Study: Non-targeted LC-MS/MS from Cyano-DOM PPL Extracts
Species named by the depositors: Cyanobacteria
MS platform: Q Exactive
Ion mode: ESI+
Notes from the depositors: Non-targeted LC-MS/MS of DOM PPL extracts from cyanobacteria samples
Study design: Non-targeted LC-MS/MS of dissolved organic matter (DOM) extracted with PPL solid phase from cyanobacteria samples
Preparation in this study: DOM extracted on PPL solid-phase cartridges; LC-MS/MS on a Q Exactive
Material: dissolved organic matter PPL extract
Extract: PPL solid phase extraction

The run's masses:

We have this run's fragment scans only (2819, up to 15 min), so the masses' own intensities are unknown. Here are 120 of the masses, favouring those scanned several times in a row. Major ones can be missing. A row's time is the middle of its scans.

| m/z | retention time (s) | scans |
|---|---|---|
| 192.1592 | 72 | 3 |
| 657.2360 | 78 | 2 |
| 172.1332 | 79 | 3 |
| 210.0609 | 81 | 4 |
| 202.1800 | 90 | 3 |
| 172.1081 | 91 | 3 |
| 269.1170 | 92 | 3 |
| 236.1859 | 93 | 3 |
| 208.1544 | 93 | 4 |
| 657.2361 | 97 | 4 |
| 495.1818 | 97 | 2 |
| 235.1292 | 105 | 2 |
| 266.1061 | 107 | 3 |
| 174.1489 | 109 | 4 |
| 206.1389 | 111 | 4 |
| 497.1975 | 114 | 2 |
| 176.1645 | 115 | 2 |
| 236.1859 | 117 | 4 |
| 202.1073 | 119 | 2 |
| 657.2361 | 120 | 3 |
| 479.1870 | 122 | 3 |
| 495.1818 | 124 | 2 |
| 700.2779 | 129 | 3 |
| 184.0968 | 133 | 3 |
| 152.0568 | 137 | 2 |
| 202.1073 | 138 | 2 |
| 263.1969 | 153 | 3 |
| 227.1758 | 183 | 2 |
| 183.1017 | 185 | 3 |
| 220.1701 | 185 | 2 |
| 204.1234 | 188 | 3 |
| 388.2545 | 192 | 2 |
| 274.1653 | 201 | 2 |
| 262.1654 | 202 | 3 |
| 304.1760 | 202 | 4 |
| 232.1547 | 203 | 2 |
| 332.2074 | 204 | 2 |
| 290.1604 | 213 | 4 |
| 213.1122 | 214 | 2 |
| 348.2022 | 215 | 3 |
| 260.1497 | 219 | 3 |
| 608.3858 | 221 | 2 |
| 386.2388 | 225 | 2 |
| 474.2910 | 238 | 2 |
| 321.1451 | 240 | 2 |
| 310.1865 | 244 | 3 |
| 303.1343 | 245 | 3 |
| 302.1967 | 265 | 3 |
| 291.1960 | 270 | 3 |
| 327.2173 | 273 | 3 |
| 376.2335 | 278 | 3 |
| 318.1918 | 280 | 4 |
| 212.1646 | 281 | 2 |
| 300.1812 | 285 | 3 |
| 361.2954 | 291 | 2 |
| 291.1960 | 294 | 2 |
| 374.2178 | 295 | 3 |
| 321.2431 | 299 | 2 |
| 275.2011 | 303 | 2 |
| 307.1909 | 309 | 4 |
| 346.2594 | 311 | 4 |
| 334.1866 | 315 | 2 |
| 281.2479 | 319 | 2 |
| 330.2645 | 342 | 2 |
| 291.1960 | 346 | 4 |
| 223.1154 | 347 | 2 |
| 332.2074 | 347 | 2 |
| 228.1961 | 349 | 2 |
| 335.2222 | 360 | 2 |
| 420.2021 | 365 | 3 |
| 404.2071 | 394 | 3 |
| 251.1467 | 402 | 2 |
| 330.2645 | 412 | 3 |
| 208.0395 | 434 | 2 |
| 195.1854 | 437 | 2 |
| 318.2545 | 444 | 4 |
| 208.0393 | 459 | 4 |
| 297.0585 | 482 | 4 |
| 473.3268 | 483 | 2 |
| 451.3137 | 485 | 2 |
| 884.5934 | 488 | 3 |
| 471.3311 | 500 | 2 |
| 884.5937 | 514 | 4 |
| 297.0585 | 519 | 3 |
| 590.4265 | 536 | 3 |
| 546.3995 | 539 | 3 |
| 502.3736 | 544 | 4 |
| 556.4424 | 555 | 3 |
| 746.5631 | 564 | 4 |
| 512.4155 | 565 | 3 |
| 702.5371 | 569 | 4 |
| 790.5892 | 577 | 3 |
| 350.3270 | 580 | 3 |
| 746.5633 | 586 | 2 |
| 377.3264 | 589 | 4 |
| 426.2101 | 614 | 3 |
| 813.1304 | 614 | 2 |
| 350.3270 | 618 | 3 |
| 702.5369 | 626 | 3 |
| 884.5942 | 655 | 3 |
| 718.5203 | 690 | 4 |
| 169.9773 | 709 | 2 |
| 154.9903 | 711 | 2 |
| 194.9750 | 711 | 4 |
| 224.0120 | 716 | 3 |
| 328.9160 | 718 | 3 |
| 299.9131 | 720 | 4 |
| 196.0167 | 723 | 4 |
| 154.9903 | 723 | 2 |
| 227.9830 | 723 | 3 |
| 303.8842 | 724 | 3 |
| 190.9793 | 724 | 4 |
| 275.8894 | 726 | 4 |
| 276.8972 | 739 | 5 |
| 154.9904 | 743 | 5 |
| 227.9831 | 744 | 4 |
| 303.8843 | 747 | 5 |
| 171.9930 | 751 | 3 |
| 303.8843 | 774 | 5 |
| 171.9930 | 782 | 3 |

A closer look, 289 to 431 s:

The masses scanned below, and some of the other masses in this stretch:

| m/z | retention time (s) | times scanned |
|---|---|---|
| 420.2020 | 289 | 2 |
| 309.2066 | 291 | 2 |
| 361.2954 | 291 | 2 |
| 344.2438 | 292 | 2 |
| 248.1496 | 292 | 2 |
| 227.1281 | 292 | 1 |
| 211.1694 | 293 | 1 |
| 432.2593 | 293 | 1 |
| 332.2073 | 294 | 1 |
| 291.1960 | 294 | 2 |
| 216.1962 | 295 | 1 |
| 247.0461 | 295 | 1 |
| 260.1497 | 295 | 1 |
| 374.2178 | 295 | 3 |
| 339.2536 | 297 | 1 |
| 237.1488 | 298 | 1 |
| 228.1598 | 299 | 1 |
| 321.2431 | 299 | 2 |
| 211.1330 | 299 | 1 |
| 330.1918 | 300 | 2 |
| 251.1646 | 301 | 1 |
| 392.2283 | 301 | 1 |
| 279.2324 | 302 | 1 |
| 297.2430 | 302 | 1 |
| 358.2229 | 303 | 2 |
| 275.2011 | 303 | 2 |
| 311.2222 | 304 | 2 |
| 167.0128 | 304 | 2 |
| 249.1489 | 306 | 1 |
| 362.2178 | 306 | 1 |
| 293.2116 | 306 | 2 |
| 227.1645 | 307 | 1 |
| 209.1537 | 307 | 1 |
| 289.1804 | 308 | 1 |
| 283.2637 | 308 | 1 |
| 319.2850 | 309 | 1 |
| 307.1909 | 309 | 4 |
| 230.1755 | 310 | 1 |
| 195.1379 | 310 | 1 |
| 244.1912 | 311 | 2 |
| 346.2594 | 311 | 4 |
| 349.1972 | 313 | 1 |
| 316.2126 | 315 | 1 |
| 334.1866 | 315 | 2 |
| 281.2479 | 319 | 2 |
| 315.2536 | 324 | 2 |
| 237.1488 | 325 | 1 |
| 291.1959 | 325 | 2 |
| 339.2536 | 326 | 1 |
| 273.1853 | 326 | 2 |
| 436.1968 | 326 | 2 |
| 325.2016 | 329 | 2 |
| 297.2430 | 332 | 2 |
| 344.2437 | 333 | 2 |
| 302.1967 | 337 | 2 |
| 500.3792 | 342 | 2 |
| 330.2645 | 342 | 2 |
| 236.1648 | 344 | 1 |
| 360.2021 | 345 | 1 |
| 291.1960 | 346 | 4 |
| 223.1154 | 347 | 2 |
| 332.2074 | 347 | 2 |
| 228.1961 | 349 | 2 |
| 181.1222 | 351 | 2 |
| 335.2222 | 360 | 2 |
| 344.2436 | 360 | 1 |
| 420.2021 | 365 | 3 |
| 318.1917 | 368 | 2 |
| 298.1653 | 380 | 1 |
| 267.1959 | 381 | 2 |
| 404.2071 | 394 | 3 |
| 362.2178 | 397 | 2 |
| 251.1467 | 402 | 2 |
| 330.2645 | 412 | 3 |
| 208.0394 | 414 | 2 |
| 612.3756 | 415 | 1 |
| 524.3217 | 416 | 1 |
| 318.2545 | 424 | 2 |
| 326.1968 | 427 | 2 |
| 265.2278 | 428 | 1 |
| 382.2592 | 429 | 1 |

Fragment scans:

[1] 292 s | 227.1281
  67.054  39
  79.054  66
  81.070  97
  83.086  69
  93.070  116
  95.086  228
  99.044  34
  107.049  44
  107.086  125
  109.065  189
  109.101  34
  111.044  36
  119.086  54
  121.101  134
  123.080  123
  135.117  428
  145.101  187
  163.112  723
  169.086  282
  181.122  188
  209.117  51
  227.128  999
C12H19O4+; most likely C12H18O4 as [M+H]+. No structure assigned. Estimated probability 0.90.
Annotated peaks: 67.054 = C5H7+ (C7H12O4 lost) | 79.054 = C6H7+ (C6H12O4 lost) | 81.070 = C6H9+ (C6H10O4 lost) | 83.086 = C6H11+ (C6H8O4 lost) | 93.070 = C7H9+ (C5H10O4 lost) | 95.086 = C7H11+ (C5H8O4 lost) | 99.044 = C5H7O2+ (C7H12O2 lost) | 107.049 = C7H7O+ (C5H12O3 lost) | 107.086 = C8H11+ (C4H8O4 lost) | 109.065 = C7H9O+ (C5H10O3 lost) | 109.101 = C8H13+ (C4H6O4 lost) | 111.044 = C6H7O2+ (C6H12O2 lost) | 119.086 = C9H11+ (C3H8O4 lost) | 121.101 = C9H13+ (C3H6O4 lost) | 123.080 = C8H11O+ (C4H8O3 lost) | 135.117 = C10H15+ (C2H4O4 lost) | 145.101 = C11H13+ | 163.112 = C11H15O+ (CH2O2 + H2O lost) | 169.086 = C9H13O3+ (C3H6O lost) | 181.122 = C11H17O2+ (CH2O2 lost) | 209.117 = C12H17O3+ (H2O lost) | 227.128 = C12H19O4+ (precursor)

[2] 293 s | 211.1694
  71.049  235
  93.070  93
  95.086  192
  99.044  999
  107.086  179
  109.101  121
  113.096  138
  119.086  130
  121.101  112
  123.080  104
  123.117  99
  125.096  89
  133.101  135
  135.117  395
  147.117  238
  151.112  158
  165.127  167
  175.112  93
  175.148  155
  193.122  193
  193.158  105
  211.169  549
Ion formula C13H23O2+; adduct and structure open. Estimated probability 0.99.
Annotated peaks: 71.049 = C4H7O+ (C9H16O lost) | 93.070 = C7H9+ (C6H14O2 lost) | 95.086 = C7H11+ (C6H12O2 lost) | 99.044 = C5H7O2+ (C8H16 lost) | 107.086 = C8H11+ (C5H12O2 lost) | 109.101 = C8H13+ (C5H10O2 lost) | 113.096 = C7H13O+ (C6H10O lost) | 121.101 = C9H13+ (C4H10O2 lost) | 123.080 = C8H11O+ (C5H12O lost) | 123.117 = C9H15+ (C4H8O2 lost) | 125.096 = C8H13O+ (C5H10O lost) | 133.101 = C10H13+ | 135.117 = C10H15+ (C3H8O2 lost) | 147.117 = C11H15+ | 151.112 = C10H15O+ (C3H8O lost) | 165.127 = C11H17O+ (C2H6O lost) | 175.148 = C13H19+ (2 H2O lost) | 193.158 = C13H21O+ (H2O lost) | 211.169 = C13H23O2+ (precursor)

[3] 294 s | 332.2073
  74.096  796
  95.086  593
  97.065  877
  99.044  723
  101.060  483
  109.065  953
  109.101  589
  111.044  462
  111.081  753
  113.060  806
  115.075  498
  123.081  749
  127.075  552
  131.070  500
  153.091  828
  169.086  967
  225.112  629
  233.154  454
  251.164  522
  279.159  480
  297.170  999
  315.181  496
Tentative composition C16H30NO6+. Estimated probability 0.83.
Annotated peaks: 95.086 = C7H11+ | 97.065 = C6H9O+ | 99.044 = C5H7O2+ | 101.060 = C5H9O2+ | 109.065 = C7H9O+ | 109.101 = C8H13+ | 111.044 = C6H7O2+ | 111.081 = C7H11O+ | 113.060 = C6H9O2+ | 115.075 = C6H11O2+ | 123.081 = C8H11O+ | 127.075 = C7H11O2+ | 131.070 = C6H11O3+ | 153.091 = C9H13O2+ (C7H17NO4 lost) | 169.086 = C9H13O3+ (C7H17NO3 lost) | 233.154 = C15H21O2+ | 251.164 = C15H23O3+ | 279.159 = C16H23O4+ (2 H2O + NH3 lost) | 297.170 = C16H25O5+ (H2O + NH3 lost) | 315.181 = C16H27O6+ (NH3 lost)

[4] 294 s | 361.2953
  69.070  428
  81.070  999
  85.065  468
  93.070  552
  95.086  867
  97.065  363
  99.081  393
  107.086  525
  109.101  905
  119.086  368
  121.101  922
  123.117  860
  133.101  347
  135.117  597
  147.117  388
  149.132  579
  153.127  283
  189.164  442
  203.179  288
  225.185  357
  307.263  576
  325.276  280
C20H41O5+; most likely C20H40O5 as [M+H]+. No structure assigned. Estimated probability 0.95.
Annotated peaks: 69.070 = C5H9+ | 81.070 = C6H9+ | 85.065 = C5H9O+ | 93.070 = C7H9+ | 95.086 = C7H11+ | 97.065 = C6H9O+ | 99.081 = C6H11O+ | 107.086 = C8H11+ | 109.101 = C8H13+ | 119.086 = C9H11+ | 121.101 = C9H13+ | 123.117 = C9H15+ | 133.101 = C10H13+ | 135.117 = C10H15+ | 147.117 = C11H15+ | 149.132 = C11H17+ | 153.127 = C10H17O+ | 189.164 = C14H21+ | 307.263 = C20H35O2+ (3 H2O lost)

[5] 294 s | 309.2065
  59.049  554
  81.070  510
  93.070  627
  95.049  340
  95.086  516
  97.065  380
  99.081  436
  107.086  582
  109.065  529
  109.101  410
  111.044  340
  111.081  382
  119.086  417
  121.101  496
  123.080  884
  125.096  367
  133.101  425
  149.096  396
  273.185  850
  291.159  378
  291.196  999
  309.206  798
Ion formula C18H29O4+; adduct and structure open. Estimated probability 1.00.
Annotated peaks: 59.049 = C3H7O+ | 81.070 = C6H9+ | 93.070 = C7H9+ | 95.049 = C6H7O+ | 95.086 = C7H11+ | 97.065 = C6H9O+ | 99.081 = C6H11O+ | 107.086 = C8H11+ | 109.065 = C7H9O+ | 109.101 = C8H13+ | 111.044 = C6H7O2+ (C12H22O2 lost) | 111.081 = C7H11O+ (C11H18O3 lost) | 119.086 = C9H11+ (C9H18O4 lost) | 121.101 = C9H13+ (C9H16O4 lost) | 123.080 = C8H11O+ (C10H18O3 lost) | 125.096 = C8H13O+ (C10H16O3 lost) | 133.101 = C10H13+ (C8H16O4 lost) | 149.096 = C10H13O+ (C8H16O3 lost) | 273.185 = C18H25O2+ (2 H2O lost) | 291.196 = C18H27O3+ (H2O lost) | 309.206 = C18H29O4+ (precursor)

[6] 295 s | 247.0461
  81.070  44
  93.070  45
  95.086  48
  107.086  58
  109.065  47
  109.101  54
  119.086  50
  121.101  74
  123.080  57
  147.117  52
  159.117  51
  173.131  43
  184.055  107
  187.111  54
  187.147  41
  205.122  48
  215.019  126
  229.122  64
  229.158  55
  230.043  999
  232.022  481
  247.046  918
C10H15O3S2+; most likely C10H14O3S2 as [M+H]+. No structure assigned. Estimated probability 0.92.
Annotated peaks: 81.070 = C6H9+ (C4H6O3S2 lost) | 93.070 = C7H9+ (C3H6O3S2 lost) | 95.086 = C7H11+ (C3H4O3S2 lost) | 107.086 = C8H11+ (C2H4O3S2 lost) | 109.065 = C7H9O+ (C3H6O2S2 lost) | 109.101 = C8H13+ (C2H2O3S2 lost) | 119.086 = C9H11+ (CH4O3S2 lost) | 121.101 = C9H13+ (CH2O3S2 lost) | 123.080 = C8H11O+ (C2H4O2S2 lost) | 184.055 = C9H12O2S+• | 215.019 = C9H11O2S2+ (CH4O lost) | 230.043 = C10H14O2S2+• | 232.022 = C9H12O3S2+• | 247.046 = C10H15O3S2+ (precursor)

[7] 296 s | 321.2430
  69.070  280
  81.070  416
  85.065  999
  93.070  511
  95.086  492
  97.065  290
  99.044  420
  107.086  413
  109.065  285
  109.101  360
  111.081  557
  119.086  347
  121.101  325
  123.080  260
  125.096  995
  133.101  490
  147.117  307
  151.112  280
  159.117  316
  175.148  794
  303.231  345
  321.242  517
Ion formula C20H33O3+; adduct and structure open. Estimated probability 1.00.
Annotated peaks: 69.070 = C5H9+ | 81.070 = C6H9+ | 85.065 = C5H9O+ | 93.070 = C7H9+ | 95.086 = C7H11+ | 97.065 = C6H9O+ | 99.044 = C5H7O2+ | 107.086 = C8H11+ | 109.065 = C7H9O+ | 109.101 = C8H13+ | 111.081 = C7H11O+ | 119.086 = C9H11+ | 121.101 = C9H13+ | 123.080 = C8H11O+ (C12H22O2 lost) | 125.096 = C8H13O+ (C12H20O2 lost) | 133.101 = C10H13+ (C10H20O3 lost) | 147.117 = C11H15+ (C9H18O3 lost) | 151.112 = C10H15O+ (C10H18O2 lost) | 159.117 = C12H15+ (C8H18O3 lost) | 175.148 = C13H19+ (C7H14O3 lost) | 303.231 = C20H31O2+ (H2O lost) | 321.242 = C20H33O3+ (precursor)

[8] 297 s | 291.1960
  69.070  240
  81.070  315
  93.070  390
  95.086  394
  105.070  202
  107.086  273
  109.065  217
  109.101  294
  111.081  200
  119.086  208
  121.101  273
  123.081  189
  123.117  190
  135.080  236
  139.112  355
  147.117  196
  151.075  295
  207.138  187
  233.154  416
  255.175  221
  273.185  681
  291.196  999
Ion formula C18H27O3+; adduct and structure open. Estimated probability 1.00.
Annotated peaks: 69.070 = C5H9+ | 81.070 = C6H9+ | 93.070 = C7H9+ (C11H18O3 lost) | 95.086 = C7H11+ (C11H16O3 lost) | 105.070 = C8H9+ (C10H18O3 lost) | 107.086 = C8H11+ (C10H16O3 lost) | 109.065 = C7H9O+ (C11H18O2 lost) | 109.101 = C8H13+ (C10H14O3 lost) | 111.081 = C7H11O+ (C11H16O2 lost) | 119.086 = C9H11+ (C9H16O3 lost) | 121.101 = C9H13+ (C9H14O3 lost) | 123.081 = C8H11O+ (C10H16O2 lost) | 123.117 = C9H15+ (C9H12O3 lost) | 135.080 = C9H11O+ (C9H16O2 lost) | 139.112 = C9H15O+ (C9H12O2 lost) | 147.117 = C11H15+ (C7H12O3 lost) | 151.075 = C9H11O2+ (C9H16O lost) | 207.138 = C13H19O2+ (C5H8O lost) | 233.154 = C15H21O2+ (C3H6O lost) | 255.175 = C18H23O+ (2 H2O lost) | 273.185 = C18H25O2+ (H2O lost) | 291.196 = C18H27O3+ (precursor)

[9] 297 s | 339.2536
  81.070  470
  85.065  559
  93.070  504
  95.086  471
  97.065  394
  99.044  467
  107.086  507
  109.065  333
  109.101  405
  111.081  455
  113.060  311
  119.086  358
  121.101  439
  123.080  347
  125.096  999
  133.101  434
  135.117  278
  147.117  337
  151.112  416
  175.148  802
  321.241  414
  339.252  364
Ion formula C20H35O4+; adduct and structure open. Estimated probability 0.99.
Annotated peaks: 81.070 = C6H9+ | 85.065 = C5H9O+ | 93.070 = C7H9+ | 95.086 = C7H11+ | 97.065 = C6H9O+ | 99.044 = C5H7O2+ | 107.086 = C8H11+ | 109.065 = C7H9O+ | 109.101 = C8H13+ | 111.081 = C7H11O+ | 113.060 = C6H9O2+ | 119.086 = C9H11+ | 121.101 = C9H13+ | 123.080 = C8H11O+ | 125.096 = C8H13O+ | 133.101 = C10H13+ | 135.117 = C10H15+ | 147.117 = C11H15+ (C9H20O4 lost) | 151.112 = C10H15O+ (C10H20O3 lost) | 175.148 = C13H19+ (C7H16O4 lost) | 321.241 = C20H33O3+ (H2O lost) | 339.252 = C20H35O4+ (precursor)

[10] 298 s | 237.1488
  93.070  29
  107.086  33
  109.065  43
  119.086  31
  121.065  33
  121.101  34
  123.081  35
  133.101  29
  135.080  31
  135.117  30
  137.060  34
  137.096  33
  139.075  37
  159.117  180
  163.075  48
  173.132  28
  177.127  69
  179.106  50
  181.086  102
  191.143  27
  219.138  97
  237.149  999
C14H21O3+; most likely C14H20O3 as [M+H]+. No structure assigned. Estimated probability 0.89.
Annotated peaks: 93.070 = C7H9+ (C7H12O3 lost) | 107.086 = C8H11+ (C6H10O3 lost) | 109.065 = C7H9O+ (C7H12O2 lost) | 119.086 = C9H11+ (C5H10O3 lost) | 121.065 = C8H9O+ (C6H12O2 lost) | 121.101 = C9H13+ (C5H8O3 lost) | 123.081 = C8H11O+ (C6H10O2 lost) | 133.101 = C10H13+ (C4H8O3 lost) | 135.080 = C9H11O+ (C5H10O2 lost) | 135.117 = C10H15+ (C4H6O3 lost) | 137.060 = C8H9O2+ (C6H12O lost) | 137.096 = C9H13O+ (C5H8O2 lost) | 139.075 = C8H11O2+ (C6H10O lost) | 159.117 = C12H15+ (C2H6O3 lost) | 163.075 = C10H11O2+ (C4H10O lost) | 173.132 = C13H17+ (CH2O2 + H2O lost) | 177.127 = C12H17O+ (C2H4O2 lost) | 179.106 = C11H15O2+ (C3H6O lost) | 181.086 = C10H13O3+ (C4H8 lost) | 191.143 = C13H19O+ (CH2O2 lost) | 219.138 = C14H19O2+ (H2O lost) | 237.149 = C14H21O3+ (precursor)

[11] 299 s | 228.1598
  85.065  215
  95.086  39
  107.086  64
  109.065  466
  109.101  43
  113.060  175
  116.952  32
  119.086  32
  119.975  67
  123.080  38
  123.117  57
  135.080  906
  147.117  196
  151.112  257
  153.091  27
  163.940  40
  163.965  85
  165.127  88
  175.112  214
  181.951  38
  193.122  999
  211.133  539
Ion formula C12H22NO3+; adduct and structure open. Estimated probability 1.00.
Annotated peaks: 85.065 = C5H9O+ (C7H13NO2 lost) | 107.086 = C8H11+ (C4H11NO3 lost) | 109.065 = C7H9O+ (C5H13NO2 lost) | 109.101 = C8H13+ (C4H9NO3 lost) | 113.060 = C6H9O2+ (C6H13NO lost) | 123.117 = C9H15+ (C3H7NO3 lost) | 135.080 = C9H11O+ | 147.117 = C11H15+ | 151.112 = C10H15O+ (C2H7NO2 lost) | 165.127 = C11H17O+ (CH5NO2 lost) | 175.112 = C12H15O+ (2 H2O + NH3 lost) | 193.122 = C12H17O2+ (H2O + NH3 lost) | 211.133 = C12H19O3+ (NH3 lost)

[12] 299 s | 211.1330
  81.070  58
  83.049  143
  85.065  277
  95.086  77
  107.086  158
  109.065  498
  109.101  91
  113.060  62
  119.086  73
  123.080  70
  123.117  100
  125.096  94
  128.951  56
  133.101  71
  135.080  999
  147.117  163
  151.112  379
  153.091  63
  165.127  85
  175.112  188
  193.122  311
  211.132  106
Ion formula C12H19O3+; adduct and structure open. Estimated probability 1.00.
Annotated peaks: 81.070 = C6H9+ (C6H10O3 lost) | 83.049 = C5H7O+ (C7H12O2 lost) | 85.065 = C5H9O+ (C7H10O2 lost) | 95.086 = C7H11+ (C5H8O3 lost) | 107.086 = C8H11+ (C4H8O3 lost) | 109.065 = C7H9O+ (C5H10O2 lost) | 109.101 = C8H13+ (C4H6O3 lost) | 113.060 = C6H9O2+ (C6H10O lost) | 119.086 = C9H11+ (C3H8O3 lost) | 123.080 = C8H11O+ (C4H8O2 lost) | 123.117 = C9H15+ (C3H4O3 lost) | 125.096 = C8H13O+ (C4H6O2 lost) | 133.101 = C10H13+ (C2H6O3 lost) | 135.080 = C9H11O+ (C3H8O2 lost) | 147.117 = C11H15+ (CH2O2 + H2O lost) | 151.112 = C10H15O+ (C2H4O2 lost) | 153.091 = C9H13O2+ (C3H6O lost) | 165.127 = C11H17O+ (CH2O2 lost) | 175.112 = C12H15O+ (2 H2O lost) | 193.122 = C12H17O2+ (H2O lost) | 211.132 = C12H19O3+ (precursor)

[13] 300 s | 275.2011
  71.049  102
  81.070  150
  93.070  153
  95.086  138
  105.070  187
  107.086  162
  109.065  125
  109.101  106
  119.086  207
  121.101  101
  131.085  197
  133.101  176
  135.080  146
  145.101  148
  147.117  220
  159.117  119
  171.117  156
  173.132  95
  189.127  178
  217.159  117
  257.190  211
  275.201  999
Ion formula C18H27O2+; adduct and structure open. Estimated probability 1.00.
Annotated peaks: 71.049 = C4H7O+ | 81.070 = C6H9+ (C12H18O2 lost) | 93.070 = C7H9+ (C11H18O2 lost) | 95.086 = C7H11+ (C11H16O2 lost) | 105.070 = C8H9+ (C10H18O2 lost) | 107.086 = C8H11+ (C10H16O2 lost) | 109.065 = C7H9O+ (C11H18O lost) | 109.101 = C8H13+ (C10H14O2 lost) | 119.086 = C9H11+ (C9H16O2 lost) | 121.101 = C9H13+ (C9H14O2 lost) | 131.085 = C10H11+ (C8H16O2 lost) | 133.101 = C10H13+ (C8H14O2 lost) | 135.080 = C9H11O+ (C9H16O lost) | 145.101 = C11H13+ (C7H14O2 lost) | 147.117 = C11H15+ (C7H12O2 lost) | 159.117 = C12H15+ (C6H12O2 lost) | 171.117 = C13H15+ (C5H12O2 lost) | 173.132 = C13H17+ (C5H10O2 lost) | 189.127 = C13H17O+ (C5H10O lost) | 217.159 = C15H21O+ (C3H6O lost) | 257.190 = C18H25O+ (H2O lost) | 275.201 = C18H27O2+ (precursor)

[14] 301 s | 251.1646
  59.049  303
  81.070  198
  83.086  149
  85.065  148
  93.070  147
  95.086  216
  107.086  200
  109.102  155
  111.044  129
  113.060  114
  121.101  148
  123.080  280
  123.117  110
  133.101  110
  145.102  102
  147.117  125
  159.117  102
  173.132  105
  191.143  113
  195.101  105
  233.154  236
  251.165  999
Ion formula C15H23O3+; adduct and structure open. Estimated probability 1.00.
Annotated peaks: 59.049 = C3H7O+ (C12H16O2 lost) | 81.070 = C6H9+ (C9H14O3 lost) | 83.086 = C6H11+ (C9H12O3 lost) | 85.065 = C5H9O+ (C10H14O2 lost) | 93.070 = C7H9+ (C8H14O3 lost) | 95.086 = C7H11+ (C8H12O3 lost) | 107.086 = C8H11+ (C7H12O3 lost) | 109.102 = C8H13+ (C7H10O3 lost) | 111.044 = C6H7O2+ (C9H16O lost) | 113.060 = C6H9O2+ (C9H14O lost) | 121.101 = C9H13+ (C6H10O3 lost) | 123.080 = C8H11O+ (C7H12O2 lost) | 123.117 = C9H15+ (C6H8O3 lost) | 133.101 = C10H13+ (C5H10O3 lost) | 145.102 = C11H13+ (C4H10O3 lost) | 147.117 = C11H15+ (C4H8O3 lost) | 159.117 = C12H15+ (C3H8O3 lost) | 173.132 = C13H17+ (C2H6O3 lost) | 191.143 = C13H19O+ (C2H4O2 lost) | 195.101 = C11H15O3+ (C4H8 lost) | 233.154 = C15H21O2+ (H2O lost) | 251.165 = C15H23O3+ (precursor)

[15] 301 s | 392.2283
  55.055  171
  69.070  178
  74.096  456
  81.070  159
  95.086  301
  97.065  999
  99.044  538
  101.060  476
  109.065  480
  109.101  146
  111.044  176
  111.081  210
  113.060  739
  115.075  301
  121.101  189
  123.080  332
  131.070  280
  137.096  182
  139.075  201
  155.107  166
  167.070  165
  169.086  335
Ion formula C18H34NO8+; adduct and structure open. Estimated probability 0.98.
Annotated peaks: 55.055 = C4H7+ | 69.070 = C5H9+ | 81.070 = C6H9+ | 95.086 = C7H11+ | 97.065 = C6H9O+ | 99.044 = C5H7O2+ | 101.060 = C5H9O2+ | 109.065 = C7H9O+ | 109.101 = C8H13+ | 111.044 = C6H7O2+ | 111.081 = C7H11O+ | 113.060 = C6H9O2+ | 115.075 = C6H11O2+ | 121.101 = C9H13+ | 123.080 = C8H11O+ | 131.070 = C6H11O3+ | 137.096 = C9H13O+ | 139.075 = C8H11O2+ | 155.107 = C9H15O2+ | 167.070 = C9H11O3+ | 169.086 = C9H13O3+

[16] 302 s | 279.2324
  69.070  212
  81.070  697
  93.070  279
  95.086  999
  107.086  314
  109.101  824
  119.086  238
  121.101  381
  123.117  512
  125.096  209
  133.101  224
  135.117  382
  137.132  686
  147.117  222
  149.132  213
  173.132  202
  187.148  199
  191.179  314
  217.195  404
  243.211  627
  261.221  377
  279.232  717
[M+H]+ of C18H30O2. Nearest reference: FA 18:3; the fit is partial.
Annotated peaks: 69.070 = C5H9+ | 81.070 = C6H9+ (C12H22O2 lost) | 93.070 = C7H9+ (C11H22O2 lost) | 95.086 = C7H11+ (C11H20O2 lost) | 107.086 = C8H11+ (C10H20O2 lost) | 109.101 = C8H13+ (C10H18O2 lost) | 119.086 = C9H11+ (C9H20O2 lost) | 121.101 = C9H13+ (C9H18O2 lost) | 123.117 = C9H15+ (C9H16O2 lost) | 133.101 = C10H13+ (C8H18O2 lost) | 135.117 = C10H15+ (C8H16O2 lost) | 137.132 = C10H17+ (C8H14O2 lost) | 147.117 = C11H15+ (C7H16O2 lost) | 149.132 = C11H17+ (C7H14O2 lost) | 243.211 = C18H27+ (2 H2O lost) | 261.221 = C18H29O+ (H2O lost) | 279.232 = C18H31O2+ (precursor)

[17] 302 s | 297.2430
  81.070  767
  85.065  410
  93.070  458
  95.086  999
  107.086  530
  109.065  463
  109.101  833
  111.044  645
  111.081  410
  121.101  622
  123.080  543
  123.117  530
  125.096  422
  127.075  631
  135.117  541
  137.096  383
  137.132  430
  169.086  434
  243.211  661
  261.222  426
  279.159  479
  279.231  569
Ion formula C18H33O3+; adduct and structure open. Estimated probability 1.00.
Annotated peaks: 81.070 = C6H9+ | 85.065 = C5H9O+ | 93.070 = C7H9+ | 95.086 = C7H11+ | 107.086 = C8H11+ (C10H22O3 lost) | 109.065 = C7H9O+ (C11H24O2 lost) | 109.101 = C8H13+ (C10H20O3 lost) | 111.044 = C6H7O2+ (C12H26O lost) | 111.081 = C7H11O+ (C11H22O2 lost) | 121.101 = C9H13+ (C9H20O3 lost) | 123.080 = C8H11O+ (C10H22O2 lost) | 123.117 = C9H15+ (C9H18O3 lost) | 125.096 = C8H13O+ (C10H20O2 lost) | 127.075 = C7H11O2+ (C11H22O lost) | 135.117 = C10H15+ (C8H18O3 lost) | 137.096 = C9H13O+ (C9H20O2 lost) | 137.132 = C10H17+ (C8H16O3 lost) | 169.086 = C9H13O3+ (C9H20 lost) | 243.211 = C18H27+ (3 H2O lost) | 261.222 = C18H29O+ (2 H2O lost) | 279.231 = C18H31O2+ (H2O lost)

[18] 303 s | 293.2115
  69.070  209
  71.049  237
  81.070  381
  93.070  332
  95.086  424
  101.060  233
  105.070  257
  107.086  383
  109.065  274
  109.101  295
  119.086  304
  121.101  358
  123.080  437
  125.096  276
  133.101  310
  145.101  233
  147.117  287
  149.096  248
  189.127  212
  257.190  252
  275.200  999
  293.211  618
Ion formula C18H29O3+; adduct and structure open. Estimated probability 0.99.
Annotated peaks: 69.070 = C5H9+ | 71.049 = C4H7O+ | 81.070 = C6H9+ | 93.070 = C7H9+ | 95.086 = C7H11+ (C11H18O3 lost) | 101.060 = C5H9O2+ (C13H20O lost) | 105.070 = C8H9+ (C10H20O3 lost) | 107.086 = C8H11+ (C10H18O3 lost) | 109.065 = C7H9O+ (C11H20O2 lost) | 109.101 = C8H13+ (C10H16O3 lost) | 119.086 = C9H11+ (C9H18O3 lost) | 121.101 = C9H13+ (C9H16O3 lost) | 123.080 = C8H11O+ (C10H18O2 lost) | 125.096 = C8H13O+ (C10H16O2 lost) | 133.101 = C10H13+ (C8H16O3 lost) | 145.101 = C11H13+ (C7H16O3 lost) | 147.117 = C11H15+ (C7H14O3 lost) | 149.096 = C10H13O+ (C8H16O2 lost) | 189.127 = C13H17O+ (C5H12O2 lost) | 257.190 = C18H25O+ (2 H2O lost) | 275.200 = C18H27O2+ (H2O lost) | 293.211 = C18H29O3+ (precursor)

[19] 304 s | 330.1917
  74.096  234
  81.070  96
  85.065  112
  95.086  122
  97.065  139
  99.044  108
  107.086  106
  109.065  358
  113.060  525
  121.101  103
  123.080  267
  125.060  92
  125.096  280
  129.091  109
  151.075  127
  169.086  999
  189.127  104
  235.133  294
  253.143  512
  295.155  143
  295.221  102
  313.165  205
Ion formula C16H28NO6+; adduct and structure open. Estimated probability 1.00.
Annotated peaks: 81.070 = C6H9+ | 85.065 = C5H9O+ | 95.086 = C7H11+ | 97.065 = C6H9O+ | 99.044 = C5H7O2+ | 107.086 = C8H11+ | 109.065 = C7H9O+ | 113.060 = C6H9O2+ | 121.101 = C9H13+ | 123.080 = C8H11O+ | 125.060 = C7H9O2+ | 125.096 = C8H13O+ | 129.091 = C7H13O2+ | 151.075 = C9H11O2+ (C7H17NO4 lost) | 169.086 = C9H13O3+ (C7H15NO3 lost) | 189.127 = C13H17O+ | 235.133 = C14H19O3+ | 253.143 = C14H21O4+ (C2H7NO2 lost) | 295.155 = C16H23O5+ (H2O + NH3 lost) | 313.165 = C16H25O6+ (NH3 lost)

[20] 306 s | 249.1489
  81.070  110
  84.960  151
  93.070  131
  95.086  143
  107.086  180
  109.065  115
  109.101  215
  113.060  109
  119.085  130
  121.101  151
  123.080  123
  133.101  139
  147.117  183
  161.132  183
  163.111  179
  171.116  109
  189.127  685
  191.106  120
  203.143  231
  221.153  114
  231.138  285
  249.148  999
Ion formula C15H21O3+; adduct and structure open. Estimated probability 0.92.
Annotated peaks: 81.070 = C6H9+ (C9H12O3 lost) | 93.070 = C7H9+ (C8H12O3 lost) | 95.086 = C7H11+ (C8H10O3 lost) | 107.086 = C8H11+ (C7H10O3 lost) | 109.065 = C7H9O+ (C8H12O2 lost) | 109.101 = C8H13+ (C7H8O3 lost) | 113.060 = C6H9O2+ (C9H12O lost) | 119.085 = C9H11+ (C6H10O3 lost) | 121.101 = C9H13+ (C6H8O3 lost) | 123.080 = C8H11O+ (C7H10O2 lost) | 133.101 = C10H13+ (C5H8O3 lost) | 147.117 = C11H15+ (C4H6O3 lost) | 161.132 = C12H17+ (C3H4O3 lost) | 163.111 = C11H15O+ (C4H6O2 lost) | 171.116 = C13H15+ (C2H6O3 lost) | 189.127 = C13H17O+ (C2H4O2 lost) | 191.106 = C12H15O2+ (C3H6O lost) | 203.143 = C14H19O+ (CH2O2 lost) | 221.153 = C14H21O2+ (CO lost) | 231.138 = C15H19O2+ (H2O lost) | 249.148 = C15H21O3+ (precursor)

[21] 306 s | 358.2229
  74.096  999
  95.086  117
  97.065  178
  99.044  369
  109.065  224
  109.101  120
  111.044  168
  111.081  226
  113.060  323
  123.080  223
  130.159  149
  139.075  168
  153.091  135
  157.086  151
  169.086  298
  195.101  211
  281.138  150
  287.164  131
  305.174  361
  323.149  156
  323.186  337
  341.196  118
Ion formula C18H32NO6+; adduct and structure open. Estimated probability 0.99.
Annotated peaks: 95.086 = C7H11+ | 97.065 = C6H9O+ | 99.044 = C5H7O2+ | 109.065 = C7H9O+ | 109.101 = C8H13+ | 111.044 = C6H7O2+ | 111.081 = C7H11O+ | 113.060 = C6H9O2+ | 123.080 = C8H11O+ | 139.075 = C8H11O2+ | 153.091 = C9H13O2+ | 157.086 = C8H13O3+ | 169.086 = C9H13O3+ (C9H19NO3 lost) | 195.101 = C11H15O3+ (C7H17NO3 lost) | 281.138 = C15H21O5+ | 287.164 = C18H23O3+ | 305.174 = C18H25O4+ (2 H2O + NH3 lost) | 323.186 = C18H27O5+ (H2O + NH3 lost) | 341.196 = C18H29O6+ (NH3 lost)

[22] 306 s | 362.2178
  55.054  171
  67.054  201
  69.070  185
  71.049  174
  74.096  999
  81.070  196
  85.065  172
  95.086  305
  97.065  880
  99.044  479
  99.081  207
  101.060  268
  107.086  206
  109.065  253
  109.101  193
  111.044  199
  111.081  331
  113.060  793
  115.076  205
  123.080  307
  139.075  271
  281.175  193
Ion formula C17H32NO7+; adduct and structure open. Estimated probability 0.98.
Annotated peaks: 55.054 = C4H7+ | 67.054 = C5H7+ | 69.070 = C5H9+ | 71.049 = C4H7O+ | 81.070 = C6H9+ | 85.065 = C5H9O+ | 95.086 = C7H11+ | 97.065 = C6H9O+ | 99.044 = C5H7O2+ | 99.081 = C6H11O+ | 101.060 = C5H9O2+ | 107.086 = C8H11+ | 109.065 = C7H9O+ | 109.101 = C8H13+ | 111.044 = C6H7O2+ | 111.081 = C7H11O+ | 113.060 = C6H9O2+ | 115.076 = C6H11O2+ | 123.080 = C8H11O+ | 139.075 = C8H11O2+ | 281.175 = C16H25O4+

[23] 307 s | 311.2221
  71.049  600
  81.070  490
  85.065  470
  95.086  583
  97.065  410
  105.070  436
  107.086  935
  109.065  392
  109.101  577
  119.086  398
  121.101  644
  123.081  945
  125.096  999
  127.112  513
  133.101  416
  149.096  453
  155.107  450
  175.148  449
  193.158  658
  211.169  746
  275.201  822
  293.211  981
Ion formula C18H31O4+; adduct and structure open. Estimated probability 1.00.
Annotated peaks: 71.049 = C4H7O+ | 81.070 = C6H9+ | 85.065 = C5H9O+ | 95.086 = C7H11+ | 97.065 = C6H9O+ | 105.070 = C8H9+ | 107.086 = C8H11+ | 109.065 = C7H9O+ | 109.101 = C8H13+ | 119.086 = C9H11+ (C9H20O4 lost) | 121.101 = C9H13+ (C9H18O4 lost) | 123.081 = C8H11O+ (C10H20O3 lost) | 125.096 = C8H13O+ (C10H18O3 lost) | 127.112 = C8H15O+ (C10H16O3 lost) | 133.101 = C10H13+ (C8H18O4 lost) | 149.096 = C10H13O+ (C8H18O3 lost) | 155.107 = C9H15O2+ (C9H16O2 lost) | 175.148 = C13H19+ (C5H12O4 lost) | 193.158 = C13H21O+ (C5H10O3 lost) | 211.169 = C13H23O2+ (C5H8O2 lost) | 275.201 = C18H27O2+ (2 H2O lost) | 293.211 = C18H29O3+ (H2O lost)

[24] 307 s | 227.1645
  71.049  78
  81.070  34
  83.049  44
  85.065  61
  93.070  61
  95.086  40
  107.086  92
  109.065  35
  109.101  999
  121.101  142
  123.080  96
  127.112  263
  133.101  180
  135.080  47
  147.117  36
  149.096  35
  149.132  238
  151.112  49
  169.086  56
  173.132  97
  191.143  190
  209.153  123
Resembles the [M+H]+ spectrum of 7-methylidene-10-oxo-4-propan-2-ylundec-5-enoic acid (C=C(C=CC(CCC(=O)O)C(C)C)CCC(C)=O, m/z 253.1798); the precursor differs by -C2H2. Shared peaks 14, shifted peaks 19. That gives C13H22O3 ([M+H]+). The scaffold is a hypothesis.
Annotated peaks: 71.049 = C4H7O+ (C9H16O2 lost) | 81.070 = C6H9+ (C7H14O3 lost) | 83.049 = C5H7O+ (C8H16O2 lost) | 85.065 = C5H9O+ (C8H14O2 lost) | 93.070 = C7H9+ (C6H14O3 lost) | 95.086 = C7H11+ (C6H12O3 lost) | 107.086 = C8H11+ (C5H12O3 lost) | 109.065 = C7H9O+ (C6H14O2 lost) | 109.101 = C8H13+ (C5H10O3 lost) | 121.101 = C9H13+ (C4H10O3 lost) | 123.080 = C8H11O+ (C5H12O2 lost) | 127.112 = C8H15O+ (C5H8O2 lost) | 133.101 = C10H13+ | 147.117 = C11H15+ | 149.096 = C10H13O+ | 149.132 = C11H17+ (C2H6O3 lost) | 151.112 = C10H15O+ (C3H8O2 lost) | 173.132 = C13H17+ (3 H2O lost) | 191.143 = C13H19O+ (2 H2O lost) | 209.153 = C13H21O2+ (H2O lost)

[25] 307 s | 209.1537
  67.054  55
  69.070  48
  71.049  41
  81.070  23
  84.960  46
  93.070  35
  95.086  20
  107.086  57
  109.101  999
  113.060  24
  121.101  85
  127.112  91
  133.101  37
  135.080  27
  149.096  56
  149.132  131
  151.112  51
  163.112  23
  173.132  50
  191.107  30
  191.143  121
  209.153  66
Comes out with scan 24, and the two masses fit one molecule, C13H22O3, as [M+H]+ there and [M+H-H2O]+ here. The ion is then C13H21O2+.
Annotated peaks: 67.054 = C5H7+ (C8H14O2 lost) | 69.070 = C5H9+ (C8H12O2 lost) | 71.049 = C4H7O+ (C9H14O lost) | 107.086 = C8H11+ (C5H10O2 lost) | 109.101 = C8H13+ (C5H8O2 lost) | 121.101 = C9H13+ (C4H8O2 lost) | 127.112 = C8H15O+ (C5H6O lost) | 149.096 = C10H13O+ (C3H8O lost) | 149.132 = C11H17+ (C2H4O2 lost) | 151.112 = C10H15O+ (C3H6O lost) | 173.132 = C13H17+ (2 H2O lost) | 191.143 = C13H19O+ (H2O lost) | 209.153 = C13H21O2+ (precursor)

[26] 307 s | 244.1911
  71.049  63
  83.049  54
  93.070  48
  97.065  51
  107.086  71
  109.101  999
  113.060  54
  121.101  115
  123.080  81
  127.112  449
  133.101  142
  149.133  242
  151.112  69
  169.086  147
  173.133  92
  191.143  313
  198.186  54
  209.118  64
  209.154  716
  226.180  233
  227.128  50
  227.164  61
Comes out with scan 24, and together they fit one molecule, C13H22O3, as [M+H]+ there and [M+NH4]+ here. So this ion is probably C13H26NO3+.
Annotated peaks: 71.049 = C4H7O+ (C9H19NO2 lost) | 83.049 = C5H7O+ (C8H19NO2 lost) | 93.070 = C7H9+ | 97.065 = C6H9O+ (C7H17NO2 lost) | 107.086 = C8H11+ | 109.101 = C8H13+ (C5H13NO3 lost) | 113.060 = C6H9O2+ (C7H17NO lost) | 121.101 = C9H13+ | 123.080 = C8H11O+ | 127.112 = C8H15O+ (C5H11NO2 lost) | 133.101 = C10H13+ | 149.133 = C11H17+ | 151.112 = C10H15O+ | 173.133 = C13H17+ | 191.143 = C13H19O+ (2 H2O + NH3 lost) | 198.186 = C12H24NO+ (CH2O2 lost) | 209.154 = C13H21O2+ (H2O + NH3 lost) | 226.180 = C13H24NO2+ (H2O lost) | 227.164 = C13H23O3+ (NH3 lost)

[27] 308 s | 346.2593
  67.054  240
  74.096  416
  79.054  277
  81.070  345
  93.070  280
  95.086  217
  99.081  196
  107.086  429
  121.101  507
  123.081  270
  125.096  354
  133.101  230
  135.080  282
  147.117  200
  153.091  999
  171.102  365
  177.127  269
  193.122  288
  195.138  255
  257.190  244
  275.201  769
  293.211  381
Ion formula C18H36NO5+; adduct and structure open. Estimated probability 1.00. Class: Fatty Acyls.
Annotated peaks: 67.054 = C5H7+ | 79.054 = C6H7+ | 81.070 = C6H9+ | 93.070 = C7H9+ | 95.086 = C7H11+ | 99.081 = C6H11O+ | 107.086 = C8H11+ | 121.101 = C9H13+ | 123.081 = C8H11O+ | 125.096 = C8H13O+ | 133.101 = C10H13+ | 135.080 = C9H11O+ | 147.117 = C11H15+ | 153.091 = C9H13O2+ | 171.102 = C9H15O3+ (C9H21NO2 lost) | 177.127 = C12H17O+ | 257.190 = C18H25O+ | 275.201 = C18H27O2+ | 293.211 = C18H29O3+ (2 H2O + NH3 lost)

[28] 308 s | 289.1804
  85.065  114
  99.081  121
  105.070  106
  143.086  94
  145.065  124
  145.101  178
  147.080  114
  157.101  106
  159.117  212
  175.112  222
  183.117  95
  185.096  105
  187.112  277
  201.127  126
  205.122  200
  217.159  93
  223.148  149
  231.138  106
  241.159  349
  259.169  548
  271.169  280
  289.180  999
Ion formula C18H25O3+; adduct and structure open. Estimated probability 1.00.
Annotated peaks: 85.065 = C5H9O+ | 99.081 = C6H11O+ (C12H14O2 lost) | 105.070 = C8H9+ (C10H16O3 lost) | 143.086 = C11H11+ (C7H14O3 lost) | 145.065 = C10H9O+ (C8H16O2 lost) | 145.101 = C11H13+ (C7H12O3 lost) | 147.080 = C10H11O+ (C8H14O2 lost) | 157.101 = C12H13+ (C6H12O3 lost) | 159.117 = C12H15+ (C6H10O3 lost) | 175.112 = C12H15O+ (C6H10O2 lost) | 183.117 = C14H15+ (C4H10O3 lost) | 185.096 = C13H13O+ (C5H12O2 lost) | 187.112 = C13H15O+ (C5H10O2 lost) | 201.127 = C14H17O+ (C4H8O2 lost) | 205.122 = C13H17O2+ (C5H8O lost) | 217.159 = C15H21O+ (C3H4O2 lost) | 223.148 = C17H19+ | 231.138 = C15H19O2+ (C3H6O lost) | 241.159 = C17H21O+ (CH4O2 lost) | 259.169 = C17H23O2+ (CH2O lost) | 271.169 = C18H23O2+ (H2O lost) | 289.180 = C18H25O3+ (precursor)

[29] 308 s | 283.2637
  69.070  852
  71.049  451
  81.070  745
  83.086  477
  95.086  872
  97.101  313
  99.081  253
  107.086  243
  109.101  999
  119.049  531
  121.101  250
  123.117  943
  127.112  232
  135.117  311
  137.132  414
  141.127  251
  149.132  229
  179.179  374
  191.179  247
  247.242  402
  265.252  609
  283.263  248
Ion formula C18H35O2+; adduct and structure open. Estimated probability 1.00.
Annotated peaks: 69.070 = C5H9+ | 71.049 = C4H7O+ | 81.070 = C6H9+ | 83.086 = C6H11+ | 95.086 = C7H11+ (C11H24O2 lost) | 97.101 = C7H13+ (C11H22O2 lost) | 99.081 = C6H11O+ (C12H24O lost) | 107.086 = C8H11+ | 109.101 = C8H13+ (C10H22O2 lost) | 121.101 = C9H13+ | 123.117 = C9H15+ (C9H20O2 lost) | 127.112 = C8H15O+ (C10H20O lost) | 135.117 = C10H15+ | 137.132 = C10H17+ (C8H18O2 lost) | 141.127 = C9H17O+ (C9H18O lost) | 149.132 = C11H17+ | 179.179 = C13H23+ (C5H12O2 lost) | 247.242 = C18H31+ (2 H2O lost) | 265.252 = C18H33O+ (H2O lost) | 283.263 = C18H35O2+ (precursor)

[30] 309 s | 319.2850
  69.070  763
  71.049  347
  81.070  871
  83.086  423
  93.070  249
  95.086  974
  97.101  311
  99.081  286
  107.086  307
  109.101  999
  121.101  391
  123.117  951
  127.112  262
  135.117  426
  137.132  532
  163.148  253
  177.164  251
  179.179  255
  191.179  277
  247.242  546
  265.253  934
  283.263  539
C18H39O4+; most likely C18H38O4 as [M+H]+. No structure assigned. Estimated probability 0.94.
Annotated peaks: 69.070 = C5H9+ | 71.049 = C4H7O+ | 81.070 = C6H9+ | 83.086 = C6H11+ | 93.070 = C7H9+ | 95.086 = C7H11+ | 97.101 = C7H13+ | 99.081 = C6H11O+ | 107.086 = C8H11+ | 109.101 = C8H13+ | 121.101 = C9H13+ | 123.117 = C9H15+ | 127.112 = C8H15O+ | 135.117 = C10H15+ | 137.132 = C10H17+ | 163.148 = C12H19+ | 247.242 = C18H31+ | 265.253 = C18H33O+ (3 H2O lost) | 283.263 = C18H35O2+ (2 H2O lost)

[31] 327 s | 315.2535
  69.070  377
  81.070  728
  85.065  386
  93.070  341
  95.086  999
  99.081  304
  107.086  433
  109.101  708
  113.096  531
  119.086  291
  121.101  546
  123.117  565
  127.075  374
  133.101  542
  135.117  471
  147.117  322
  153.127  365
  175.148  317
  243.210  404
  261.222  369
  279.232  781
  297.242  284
C18H35O4+; most likely C18H34O4 as [M+H]+. No structure assigned. Estimated probability 0.78.
Structure candidates for C18H34O4 [M+H]+, most likely first: 18-hydroxy-(9,10)-epoxy-octadecanoate, O=C(O)CCCCCCCC1OC1CCCCCCCCO 0.10 | other 0.90
Annotated peaks: 69.070 = C5H9+ | 81.070 = C6H9+ | 85.065 = C5H9O+ | 93.070 = C7H9+ | 95.086 = C7H11+ | 99.081 = C6H11O+ | 107.086 = C8H11+ | 109.101 = C8H13+ | 113.096 = C7H13O+ | 119.086 = C9H11+ | 121.101 = C9H13+ | 123.117 = C9H15+ (C9H20O4 lost) | 127.075 = C7H11O2+ (C11H24O2 lost) | 133.101 = C10H13+ | 135.117 = C10H15+ | 147.117 = C11H15+ | 153.127 = C10H17O+ (C8H18O3 lost) | 243.210 = C18H27+ | 261.222 = C18H29O+ (3 H2O lost) | 279.232 = C18H31O2+ (2 H2O lost) | 297.242 = C18H33O3+ (H2O lost)

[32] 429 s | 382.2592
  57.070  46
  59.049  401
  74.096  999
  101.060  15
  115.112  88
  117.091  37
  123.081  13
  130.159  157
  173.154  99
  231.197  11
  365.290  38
Tentative composition C21H36NO5+. Estimated probability 0.80.
Annotated peaks: 57.070 = C4H9+ | 59.049 = C3H7O+ | 74.096 = C4H12N+ | 115.112 = C7H15O+ | 130.159 = C8H20N+ | 173.154 = C10H21O2+

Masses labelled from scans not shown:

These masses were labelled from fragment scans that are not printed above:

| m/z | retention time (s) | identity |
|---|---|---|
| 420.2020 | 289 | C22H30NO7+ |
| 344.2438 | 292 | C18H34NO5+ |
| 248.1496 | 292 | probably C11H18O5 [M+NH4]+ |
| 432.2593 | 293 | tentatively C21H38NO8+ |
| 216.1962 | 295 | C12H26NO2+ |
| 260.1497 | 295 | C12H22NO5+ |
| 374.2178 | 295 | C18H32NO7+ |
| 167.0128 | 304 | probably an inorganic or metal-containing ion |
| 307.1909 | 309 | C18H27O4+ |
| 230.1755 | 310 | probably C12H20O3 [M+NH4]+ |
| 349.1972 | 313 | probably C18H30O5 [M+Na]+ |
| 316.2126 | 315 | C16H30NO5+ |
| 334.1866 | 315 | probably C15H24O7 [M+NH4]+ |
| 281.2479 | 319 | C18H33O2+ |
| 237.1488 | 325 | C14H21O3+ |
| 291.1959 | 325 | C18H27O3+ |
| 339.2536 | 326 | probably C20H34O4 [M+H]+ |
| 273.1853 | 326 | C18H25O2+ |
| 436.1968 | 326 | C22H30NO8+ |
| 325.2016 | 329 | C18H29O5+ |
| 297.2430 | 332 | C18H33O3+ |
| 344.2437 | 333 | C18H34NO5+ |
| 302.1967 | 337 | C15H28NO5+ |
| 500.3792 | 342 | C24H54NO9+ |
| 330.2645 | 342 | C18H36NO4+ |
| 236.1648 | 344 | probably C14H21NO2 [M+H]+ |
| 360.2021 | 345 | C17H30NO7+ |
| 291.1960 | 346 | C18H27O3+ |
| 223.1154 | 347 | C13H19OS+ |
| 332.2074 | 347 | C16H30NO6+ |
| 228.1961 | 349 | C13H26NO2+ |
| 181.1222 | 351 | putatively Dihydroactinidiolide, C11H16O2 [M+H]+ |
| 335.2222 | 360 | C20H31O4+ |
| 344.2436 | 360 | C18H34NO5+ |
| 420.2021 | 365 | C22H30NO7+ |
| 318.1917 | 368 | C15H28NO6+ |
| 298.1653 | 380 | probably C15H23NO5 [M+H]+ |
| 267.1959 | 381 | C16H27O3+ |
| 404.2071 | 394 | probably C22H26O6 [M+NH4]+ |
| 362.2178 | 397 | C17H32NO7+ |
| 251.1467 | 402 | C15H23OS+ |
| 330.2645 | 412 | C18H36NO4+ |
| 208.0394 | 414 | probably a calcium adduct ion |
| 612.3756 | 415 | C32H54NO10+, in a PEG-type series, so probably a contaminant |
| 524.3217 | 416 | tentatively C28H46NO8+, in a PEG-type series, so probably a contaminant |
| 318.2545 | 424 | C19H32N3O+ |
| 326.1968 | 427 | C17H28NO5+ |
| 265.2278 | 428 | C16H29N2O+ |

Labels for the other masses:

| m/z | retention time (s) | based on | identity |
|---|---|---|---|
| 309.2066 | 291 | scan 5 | C18H29O4+ |
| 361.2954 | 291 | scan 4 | probably C20H40O5 [M+H]+ |
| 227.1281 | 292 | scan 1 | probably C12H18O4 [M+H]+ |
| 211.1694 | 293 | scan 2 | C13H23O2+ |
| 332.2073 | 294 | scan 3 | tentatively C16H30NO6+ |
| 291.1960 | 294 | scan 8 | C18H27O3+ |
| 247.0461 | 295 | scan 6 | probably C10H14O3S2 [M+H]+ |
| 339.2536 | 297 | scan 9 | C20H35O4+ |
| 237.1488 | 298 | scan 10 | probably C14H20O3 [M+H]+ |
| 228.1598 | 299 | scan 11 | C12H22NO3+ |
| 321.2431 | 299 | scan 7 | C20H33O3+ |
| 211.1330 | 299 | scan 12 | C12H19O3+ |
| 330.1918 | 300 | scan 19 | C16H28NO6+ |
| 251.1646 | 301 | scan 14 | C15H23O3+ |
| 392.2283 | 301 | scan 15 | C18H34NO8+ |
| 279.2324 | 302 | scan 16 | tentatively FA 18:3 or an isomer, C18H30O2 [M+H]+ |
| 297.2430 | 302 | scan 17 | C18H33O3+ |
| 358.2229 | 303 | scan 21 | C18H32NO6+ |
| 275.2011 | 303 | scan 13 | C18H27O2+ |
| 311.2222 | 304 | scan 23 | C18H31O4+ |
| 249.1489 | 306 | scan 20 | C15H21O3+ |
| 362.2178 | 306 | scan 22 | C17H32NO7+ |
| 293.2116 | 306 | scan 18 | C18H29O3+ |
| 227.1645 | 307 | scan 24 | probably C13H22O3 [M+H]+ |
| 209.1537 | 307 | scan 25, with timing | probably [M+H-H2O]+ of the molecule that gives 227.1645 (C13H22O3) |
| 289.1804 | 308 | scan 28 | C18H25O3+ |
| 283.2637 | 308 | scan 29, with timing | probably [M+H-2H2O]+ of the molecule that gives 319.2850 (C18H38O4) |
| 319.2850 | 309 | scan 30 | probably C18H38O4 [M+H]+ |
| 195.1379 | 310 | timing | probably [M+H-H2O]+ of the molecule that gives 230.1755 (C12H20O3) |
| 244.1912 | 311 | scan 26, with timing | probably [M+NH4]+ of the molecule that gives 227.1645 (C13H22O3) |
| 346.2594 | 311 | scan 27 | C18H36NO5+ |
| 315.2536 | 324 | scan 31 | probably C18H34O4 [M+H]+ |
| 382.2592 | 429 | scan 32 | tentatively C21H36NO5+ |

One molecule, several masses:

- At 307 s, 3 masses probably come from one molecule, C13H22O3: 227.1645 [M+H]+, 244.1912 [M+NH4]+ and 209.1537 [M+H-H2O]+.
- At 309 s, 2 masses probably come from one molecule, C18H38O4: 319.2850 [M+H]+ and 283.2637 [M+H-2H2O]+.
- At 310 s, 2 masses probably come from one molecule, C12H20O3: 230.1755 [M+NH4]+ and 195.1379 [M+H-H2O]+.